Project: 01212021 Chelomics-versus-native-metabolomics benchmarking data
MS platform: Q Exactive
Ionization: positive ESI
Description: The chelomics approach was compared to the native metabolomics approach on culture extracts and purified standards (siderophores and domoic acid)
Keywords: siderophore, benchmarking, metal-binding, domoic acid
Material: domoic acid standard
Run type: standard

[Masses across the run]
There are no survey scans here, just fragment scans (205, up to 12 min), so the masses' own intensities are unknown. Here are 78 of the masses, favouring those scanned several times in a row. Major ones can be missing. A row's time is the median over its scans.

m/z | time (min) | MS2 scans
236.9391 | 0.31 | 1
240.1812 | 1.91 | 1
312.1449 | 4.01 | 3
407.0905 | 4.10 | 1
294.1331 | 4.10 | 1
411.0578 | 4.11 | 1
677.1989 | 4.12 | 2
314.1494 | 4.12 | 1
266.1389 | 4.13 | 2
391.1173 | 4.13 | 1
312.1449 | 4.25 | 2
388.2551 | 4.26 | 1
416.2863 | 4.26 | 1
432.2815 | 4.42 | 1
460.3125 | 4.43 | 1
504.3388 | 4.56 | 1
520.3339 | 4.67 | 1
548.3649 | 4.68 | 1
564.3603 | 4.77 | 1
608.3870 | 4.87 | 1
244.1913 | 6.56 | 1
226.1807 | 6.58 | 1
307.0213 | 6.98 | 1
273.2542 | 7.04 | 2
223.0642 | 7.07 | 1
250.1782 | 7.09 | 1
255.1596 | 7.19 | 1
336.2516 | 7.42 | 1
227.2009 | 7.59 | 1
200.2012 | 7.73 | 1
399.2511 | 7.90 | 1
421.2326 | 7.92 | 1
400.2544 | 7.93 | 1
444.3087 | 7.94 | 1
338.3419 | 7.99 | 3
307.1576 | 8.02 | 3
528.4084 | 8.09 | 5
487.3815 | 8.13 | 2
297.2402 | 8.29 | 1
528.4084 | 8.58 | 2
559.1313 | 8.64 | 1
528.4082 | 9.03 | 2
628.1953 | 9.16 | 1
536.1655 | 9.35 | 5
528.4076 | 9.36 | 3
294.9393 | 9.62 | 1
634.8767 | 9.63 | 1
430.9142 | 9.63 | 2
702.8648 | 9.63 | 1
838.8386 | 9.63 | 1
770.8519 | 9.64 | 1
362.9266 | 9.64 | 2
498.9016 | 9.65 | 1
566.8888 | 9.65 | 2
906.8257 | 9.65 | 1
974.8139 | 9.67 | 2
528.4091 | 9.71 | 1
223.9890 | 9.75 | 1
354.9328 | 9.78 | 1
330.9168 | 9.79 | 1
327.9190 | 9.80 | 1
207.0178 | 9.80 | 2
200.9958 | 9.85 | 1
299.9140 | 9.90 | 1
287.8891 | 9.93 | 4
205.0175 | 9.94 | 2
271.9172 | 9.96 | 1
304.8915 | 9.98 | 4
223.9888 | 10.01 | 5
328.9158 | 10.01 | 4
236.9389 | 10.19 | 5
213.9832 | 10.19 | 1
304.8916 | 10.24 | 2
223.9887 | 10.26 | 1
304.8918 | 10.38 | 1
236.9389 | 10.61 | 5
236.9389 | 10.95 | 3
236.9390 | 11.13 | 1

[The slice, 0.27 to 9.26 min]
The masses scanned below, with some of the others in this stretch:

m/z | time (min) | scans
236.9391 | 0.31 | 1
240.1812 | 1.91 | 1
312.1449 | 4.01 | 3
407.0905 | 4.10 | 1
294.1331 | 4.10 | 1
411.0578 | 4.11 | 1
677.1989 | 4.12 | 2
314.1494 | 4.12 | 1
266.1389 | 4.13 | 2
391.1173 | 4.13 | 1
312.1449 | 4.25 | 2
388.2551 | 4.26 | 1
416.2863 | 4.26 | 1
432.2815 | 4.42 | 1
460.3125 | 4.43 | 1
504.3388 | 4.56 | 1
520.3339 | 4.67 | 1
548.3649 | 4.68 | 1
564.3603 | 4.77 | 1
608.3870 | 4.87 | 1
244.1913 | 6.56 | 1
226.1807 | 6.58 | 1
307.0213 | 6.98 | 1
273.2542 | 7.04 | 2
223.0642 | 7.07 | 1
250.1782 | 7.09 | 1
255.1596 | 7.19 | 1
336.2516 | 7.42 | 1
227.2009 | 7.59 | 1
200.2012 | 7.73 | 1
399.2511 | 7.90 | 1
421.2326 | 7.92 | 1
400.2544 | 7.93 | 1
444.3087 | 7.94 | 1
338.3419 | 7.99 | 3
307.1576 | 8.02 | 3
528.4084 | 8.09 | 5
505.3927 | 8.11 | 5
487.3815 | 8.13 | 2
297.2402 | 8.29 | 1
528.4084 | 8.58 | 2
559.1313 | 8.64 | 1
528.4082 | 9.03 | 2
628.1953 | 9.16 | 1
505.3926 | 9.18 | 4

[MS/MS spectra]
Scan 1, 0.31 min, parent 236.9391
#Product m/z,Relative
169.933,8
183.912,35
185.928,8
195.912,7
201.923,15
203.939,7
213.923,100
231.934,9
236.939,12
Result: Likely inorganic or metal-containing ion. Estimated probability 0.80.

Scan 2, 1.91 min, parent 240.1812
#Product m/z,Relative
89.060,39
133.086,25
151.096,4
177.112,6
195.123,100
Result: Likely 3,6,9,12-Tetraoxatetradecan-1-ol, CCOCCOCCOCCOCCO (C10H22O5, [M+NH4]+). Estimated probability 0.73. Likely class: Organooxygen compounds.
Peak formulas, by exact mass: 195.123 = C8H19O5+; 177.112 = C8H17O4+; 151.096 = C6H15O4+; 89.060 = C4H9O2+
Chance of each structure for C10H22O5 [M+NH4]+: 0.73 3,6,9,12-Tetraoxatetradecan-1-ol, CCOCCOCCOCCOCCO; 0.27 none of these

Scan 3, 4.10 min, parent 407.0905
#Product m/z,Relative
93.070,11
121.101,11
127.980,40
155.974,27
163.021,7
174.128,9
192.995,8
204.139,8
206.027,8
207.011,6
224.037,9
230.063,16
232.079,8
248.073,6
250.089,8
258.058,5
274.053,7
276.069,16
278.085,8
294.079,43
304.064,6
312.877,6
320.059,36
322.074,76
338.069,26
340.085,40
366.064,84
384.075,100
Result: Unknown.

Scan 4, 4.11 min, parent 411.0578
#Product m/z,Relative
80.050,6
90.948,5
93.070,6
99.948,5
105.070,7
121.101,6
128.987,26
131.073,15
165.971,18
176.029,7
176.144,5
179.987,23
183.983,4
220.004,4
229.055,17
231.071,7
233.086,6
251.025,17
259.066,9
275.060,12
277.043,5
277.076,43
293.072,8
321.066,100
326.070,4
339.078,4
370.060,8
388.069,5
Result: Unknown.

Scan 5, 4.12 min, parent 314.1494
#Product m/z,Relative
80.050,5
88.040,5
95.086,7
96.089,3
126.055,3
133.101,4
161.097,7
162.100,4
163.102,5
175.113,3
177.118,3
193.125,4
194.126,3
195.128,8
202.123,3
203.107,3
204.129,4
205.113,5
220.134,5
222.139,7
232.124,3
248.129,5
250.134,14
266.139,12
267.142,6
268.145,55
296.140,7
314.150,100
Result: Ranked ion formulas (unconfirmed): C17H20N3O3+, score 0.47. Mass differences fit H2O to 296.140, CH2O2 to 268.145, CH2O2 + H2O to 250.134.

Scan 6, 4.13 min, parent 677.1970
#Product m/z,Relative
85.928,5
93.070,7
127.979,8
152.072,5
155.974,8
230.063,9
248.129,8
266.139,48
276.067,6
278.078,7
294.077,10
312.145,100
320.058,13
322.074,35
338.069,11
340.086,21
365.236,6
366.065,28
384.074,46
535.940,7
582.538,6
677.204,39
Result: Unassigned.

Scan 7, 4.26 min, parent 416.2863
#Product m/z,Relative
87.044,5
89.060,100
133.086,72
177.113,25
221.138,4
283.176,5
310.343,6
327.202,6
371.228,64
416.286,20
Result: Likely formula C18H38O9 ([M+NH4]+, ion C18H42NO9+). Estimated probability 0.84. Likely class: Organooxygen compounds.
Peak formulas, by exact mass: 416.286 = C18H42NO9+ (precursor); 371.228 = C16H35O9+; 327.202 = C14H31O8+; 283.176 = C12H27O7+; 221.138 = C10H21O5+; 177.113 = C8H17O4+; 133.086 = C6H13O3+; 89.060 = C4H9O2+; 87.044 = C4H7O2+
Chance of each structure for C18H38O9 [M+NH4]+: 0.41 3,6,9,12,15,18,21,24-octaoxahexacosan-1-ol, CCOCCOCCOCCOCCOCCOCCOCCOCCO; 0.59 none of these

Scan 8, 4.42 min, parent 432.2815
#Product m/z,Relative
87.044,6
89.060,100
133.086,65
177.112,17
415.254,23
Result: Likely Nonaethylene glycol, OCCOCCOCCOCCOCCOCCOCCOCCOCCO (C18H38O10, [M+NH4]+). Estimated probability 0.88. Likely class: Organooxygen compounds.
Peak formulas, by exact mass: 415.254 = C18H39O10+; 177.112 = C8H17O4+; 133.086 = C6H13O3+; 89.060 = C4H9O2+; 87.044 = C4H7O2+
Chance of each structure for C18H38O10 [M+NH4]+: 0.88 Nonaethylene glycol, OCCOCCOCCOCCOCCOCCOCCOCCOCCO; 0.12 none of these

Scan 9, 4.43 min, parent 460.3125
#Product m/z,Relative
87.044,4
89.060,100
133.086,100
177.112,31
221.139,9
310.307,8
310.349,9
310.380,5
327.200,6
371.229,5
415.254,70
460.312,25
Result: [M+NH4]+ of C20H42O10; best candidate, uncertain: PEG-10EO, CCOCCOCCOCCOCCOCCOCCOCCOCCOCCO. Estimated probability 0.54. Likely class: Organooxygen compounds.
Peak formulas, by exact mass: 460.312 = C20H46NO10+ (precursor); 415.254 = C18H39O10+; 371.229 = C16H35O9+; 327.200 = C14H31O8+; 221.139 = C10H21O5+; 177.112 = C8H17O4+; 133.086 = C6H13O3+; 89.060 = C4H9O2+; 87.044 = C4H7O2+
Chance of each structure for C20H42O10 [M+NH4]+: 0.54 PEG-10EO, CCOCCOCCOCCOCCOCCOCCOCCOCCOCCO; 0.46 none of these

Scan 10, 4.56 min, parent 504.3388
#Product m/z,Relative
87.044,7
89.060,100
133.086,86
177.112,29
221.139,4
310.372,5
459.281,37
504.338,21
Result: [M+NH4]+ of C22H46O11; best candidate, uncertain: CCOCCOCCOCCOCCOCCOCCOCCOCCOCCOCCO. Estimated probability 0.64. Likely class: Organooxygen compounds.
Peak formulas, by exact mass: 504.338 = C22H50NO11+ (precursor); 459.281 = C20H43O11+; 221.139 = C10H21O5+; 177.112 = C8H17O4+; 133.086 = C6H13O3+; 89.060 = C4H9O2+; 87.044 = C4H7O2+
Chance of each structure for C22H46O11 [M+NH4]+: 0.64 CCOCCOCCOCCOCCOCCOCCOCCOCCOCCOCCO; 0.03 OCCOCCOCCOCCOCCCCOCCOCCOCCOCCOCCO; 0.33 none of these

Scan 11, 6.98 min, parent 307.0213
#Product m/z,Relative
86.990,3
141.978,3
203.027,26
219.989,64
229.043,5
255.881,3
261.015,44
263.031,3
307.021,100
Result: [M+H]+ of C13H10N2O3S2; best candidate, uncertain: O=C(O)C1CSC(c2csc(-c3ccccc3O)n2)=N1. Estimated probability 0.55. Likely class: Carboxylic acids and derivatives.
Peak formulas, by exact mass: 307.021 = C13H11N2O3S2+ (precursor); 263.031 = C12H11N2OS2+; 261.015 = C12H9N2OS2+; 229.043 = C12H9N2OS+; 219.989 = C10H6NOS2+; 203.027 = C10H7N2OS+; 141.978 = C5H4NS2+; 86.990 = C3H3OS+
Chance of each structure for C13H10N2O3S2 [M+H]+: 0.55 O=C(O)C1CSC(c2csc(-c3ccccc3O)n2)=N1; 0.06 C=COc1ccc2nc(C3=NC(C(=O)O)CS3)sc2c1; 0.03 O=C(O)C1CSC(C=Cc2nc3ccc(O)cc3s2)=N1; 0.36 none of these

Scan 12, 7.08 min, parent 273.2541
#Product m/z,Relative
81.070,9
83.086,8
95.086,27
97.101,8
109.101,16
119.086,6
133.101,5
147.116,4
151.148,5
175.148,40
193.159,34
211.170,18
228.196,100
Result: Ranked ion formulas (unconfirmed): C15H33N2O2+, score 0.30. Mass differences fit C2H7N to 228.196.

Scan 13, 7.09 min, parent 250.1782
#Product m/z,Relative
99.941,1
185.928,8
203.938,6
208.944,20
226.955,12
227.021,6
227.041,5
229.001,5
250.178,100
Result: The ion is C13H25NNaO2+. This ion alone may not settle the call.

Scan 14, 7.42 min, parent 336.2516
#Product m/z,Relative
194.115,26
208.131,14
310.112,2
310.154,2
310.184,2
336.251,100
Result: Likely formula C18H35NO3 ([M+Na]+, ion C18H35NNaO3+). Estimated probability 0.70. Likely class: Carboxylic acids and derivatives.
Peak formulas, by exact mass: 336.251 = C18H35NNaO3+ (precursor); 208.131 = C10H19NNaO2+; 194.115 = C9H17NNaO2+
Chance of each structure for C18H35NO3 [M+Na]+: 0.28 N-palmitoylglycine, CCCCCCCCCCCCCCCC(=O)NCC(=O)O; 0.04 9-(nonanoylamino)nonanoic Acid, CCCCCCCCC(=O)NCCCCCCCCC(=O)O; 0.68 none of these

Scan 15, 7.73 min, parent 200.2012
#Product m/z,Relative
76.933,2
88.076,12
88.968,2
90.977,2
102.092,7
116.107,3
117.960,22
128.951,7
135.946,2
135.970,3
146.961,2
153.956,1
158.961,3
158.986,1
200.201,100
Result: The ion is C12H26NO+.

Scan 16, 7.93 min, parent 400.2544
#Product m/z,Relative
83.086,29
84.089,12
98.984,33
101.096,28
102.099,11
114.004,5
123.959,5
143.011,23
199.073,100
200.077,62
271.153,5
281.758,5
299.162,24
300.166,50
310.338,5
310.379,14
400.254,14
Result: Likely Tri(butoxyethyl)phosphate, CCCCOCCOP(=O)(OCCOCCCC)OCCOCCCC (C18H39O7P, [M+H]+). Estimated probability 0.85. Likely class: Organic phosphoric acids and derivatives. What was isolated is the M+1 isotope of that ion.

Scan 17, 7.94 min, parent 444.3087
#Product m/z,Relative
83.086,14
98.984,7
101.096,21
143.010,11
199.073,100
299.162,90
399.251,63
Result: Likely formula C20H43O7P ([M+NH4]+, ion C20H47NO7P+). Estimated probability 0.85.
Peak formulas, by exact mass: 399.251 = C18H40O7P+; 299.162 = C12H28O6P+; 199.073 = C6H16O5P+; 143.010 = C2H8O5P+; 101.096 = C6H13O+; 98.984 = H4O4P+; 83.086 = C6H11+
Chance of each structure for C20H43O7P [M+NH4]+: 0.10 CCCCCCOCCOP(=O)(OCCOCCCC)OCCOCCCC (in silico); 0.90 none of these

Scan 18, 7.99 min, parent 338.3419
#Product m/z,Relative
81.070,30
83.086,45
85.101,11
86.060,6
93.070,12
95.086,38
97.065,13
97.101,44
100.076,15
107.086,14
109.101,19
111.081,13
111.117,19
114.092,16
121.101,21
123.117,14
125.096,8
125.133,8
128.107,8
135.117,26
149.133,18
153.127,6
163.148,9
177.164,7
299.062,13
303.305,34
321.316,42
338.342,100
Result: Likely formula C22H43NO ([M+H]+, ion C22H44NO+). Estimated probability 0.98. Likely class: Fatty Acyls.
Peak formulas, by exact mass: 338.342 = C22H44NO+ (precursor); 321.316 = C22H41O+; 303.305 = C22H39+; 177.164 = C13H21+; 163.148 = C12H19+; 153.127 = C10H17O+; 149.133 = C11H17+; 135.117 = C10H15+; 128.107 = C7H14NO+; 125.133 = C9H17+; 125.096 = C8H13O+; 123.117 = C9H15+; 121.101 = C9H13+; 114.092 = C6H12NO+; 111.117 = C8H15+; 111.081 = C7H11O+; 109.101 = C8H13+; 107.086 = C8H11+; 100.076 = C5H10NO+; 97.101 = C7H13+; 97.065 = C6H9O+; 95.086 = C7H11+; 93.070 = C7H9+; 86.060 = C4H8NO+; 85.101 = C6H13+; 83.086 = C6H11+; 81.070 = C6H9+

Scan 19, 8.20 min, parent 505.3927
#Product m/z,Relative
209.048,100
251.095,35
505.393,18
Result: Ranked ion formulas (unconfirmed): C28H57O5S+, score 0.52. Top candidate: [M+H]+ of C28H56O5S. Under C28H57O5S+: fragments: 251.095 C10H19O5S+, 209.048 C7H13O5S+.

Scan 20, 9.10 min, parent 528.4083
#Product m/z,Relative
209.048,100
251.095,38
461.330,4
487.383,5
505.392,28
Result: Ranked ion formulas (unconfirmed): C33H54NO4+, score 0.08.

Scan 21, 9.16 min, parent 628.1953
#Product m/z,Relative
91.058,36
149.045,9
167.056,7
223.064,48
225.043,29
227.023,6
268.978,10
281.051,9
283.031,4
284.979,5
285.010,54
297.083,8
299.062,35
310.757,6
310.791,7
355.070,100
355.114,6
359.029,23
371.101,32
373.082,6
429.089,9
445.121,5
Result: Likely siloxane background ion. Estimated probability 0.95.

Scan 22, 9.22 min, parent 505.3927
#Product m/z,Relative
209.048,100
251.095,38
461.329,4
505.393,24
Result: Ranked ion formulas (unconfirmed): C28H57O5S+, score 0.53. Top candidate: [M+H]+ of C28H56O5S. Under C28H57O5S+: fragment formulas: 461.329 C25H49O5S+, 251.095 C10H19O5S+, 209.048 C7H13O5S+.

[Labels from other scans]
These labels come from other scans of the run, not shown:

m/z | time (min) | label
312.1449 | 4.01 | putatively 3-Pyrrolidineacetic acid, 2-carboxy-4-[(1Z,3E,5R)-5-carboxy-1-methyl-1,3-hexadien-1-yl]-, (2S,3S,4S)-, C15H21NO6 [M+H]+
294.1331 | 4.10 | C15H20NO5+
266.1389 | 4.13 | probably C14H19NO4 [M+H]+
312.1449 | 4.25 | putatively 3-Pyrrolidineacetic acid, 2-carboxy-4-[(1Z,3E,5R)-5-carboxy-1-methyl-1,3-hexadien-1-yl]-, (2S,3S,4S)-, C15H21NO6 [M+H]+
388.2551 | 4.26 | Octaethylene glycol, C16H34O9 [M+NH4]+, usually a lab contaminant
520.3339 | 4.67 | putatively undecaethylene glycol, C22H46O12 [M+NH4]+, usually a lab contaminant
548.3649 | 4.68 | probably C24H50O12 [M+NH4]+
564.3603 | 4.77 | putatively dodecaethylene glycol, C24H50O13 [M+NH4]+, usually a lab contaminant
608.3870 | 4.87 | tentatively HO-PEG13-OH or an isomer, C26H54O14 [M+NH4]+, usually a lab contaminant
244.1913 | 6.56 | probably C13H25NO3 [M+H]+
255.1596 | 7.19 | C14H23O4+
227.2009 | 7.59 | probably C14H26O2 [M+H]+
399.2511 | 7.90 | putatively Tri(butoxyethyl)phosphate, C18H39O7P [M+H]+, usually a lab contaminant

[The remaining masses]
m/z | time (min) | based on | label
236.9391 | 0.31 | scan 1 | probably an inorganic or metal-containing ion
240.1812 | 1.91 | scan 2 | likely 3,6,9,12-Tetraoxatetradecan-1-ol, C10H22O5 [M+NH4]+, usually a lab contaminant
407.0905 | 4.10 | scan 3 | unlabelled
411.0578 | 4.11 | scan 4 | unlabelled
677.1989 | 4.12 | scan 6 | unlabelled
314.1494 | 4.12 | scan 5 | unlabelled
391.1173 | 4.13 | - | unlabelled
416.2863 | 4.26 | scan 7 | probably C18H38O9 [M+NH4]+
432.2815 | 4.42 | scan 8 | likely Nonaethylene glycol, C18H38O10 [M+NH4]+, usually a lab contaminant
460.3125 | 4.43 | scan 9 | tentatively PEG-10EO, C20H42O10 [M+NH4]+, usually a lab contaminant
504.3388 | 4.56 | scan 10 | tentatively CCOCCOCCOCCOCCOCCOCCOCCOCCOCCOCCO, C22H46O11 [M+NH4]+, usually a lab contaminant
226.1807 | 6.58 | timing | probably [M+H-H2O]+ of the molecule that gives 244.1913 (C13H25NO3)
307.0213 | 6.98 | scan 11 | tentatively O=C(O)C1CSC(c2csc(-c3ccccc3O)n2)=N1, C13H10N2O3S2 [M+H]+
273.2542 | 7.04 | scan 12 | unlabelled
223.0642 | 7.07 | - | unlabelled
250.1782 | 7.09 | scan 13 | probably C13H25NNaO2+
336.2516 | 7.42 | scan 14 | probably C18H35NO3 [M+Na]+
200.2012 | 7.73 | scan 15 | probably C12H26NO+
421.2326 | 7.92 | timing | probably [M+Na]+ of the molecule that gives 399.2511 (putatively Tri(butoxyethyl)phosphate), usually a lab contaminant
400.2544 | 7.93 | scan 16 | perhaps an isotope peak of C18H40O7P+
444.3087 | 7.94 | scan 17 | probably C20H43O7P [M+NH4]+
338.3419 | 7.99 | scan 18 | probably C22H43NO [M+H]+
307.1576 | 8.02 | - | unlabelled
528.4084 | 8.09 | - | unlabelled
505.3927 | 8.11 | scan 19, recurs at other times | unlabelled (perhaps background, or a peak's tail)
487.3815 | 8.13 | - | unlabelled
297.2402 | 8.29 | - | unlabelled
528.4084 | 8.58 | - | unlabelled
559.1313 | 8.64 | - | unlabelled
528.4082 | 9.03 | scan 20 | unlabelled
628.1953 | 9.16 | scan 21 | probably a siloxane background ion
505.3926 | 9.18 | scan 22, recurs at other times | unlabelled (perhaps background, or a peak's tail)

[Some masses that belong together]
- At 6.56 min, 2 masses probably come from one molecule, C13H25NO3: 244.1913 [M+H]+ and 226.1807 [M+H-H2O]+.
- At 7.90 min, 2 masses probably come from one molecule, putatively Tri(butoxyethyl)phosphate (C18H39O7P), usually a lab contaminant: 399.2511 [M+H]+ and 421.2326 [M+Na]+.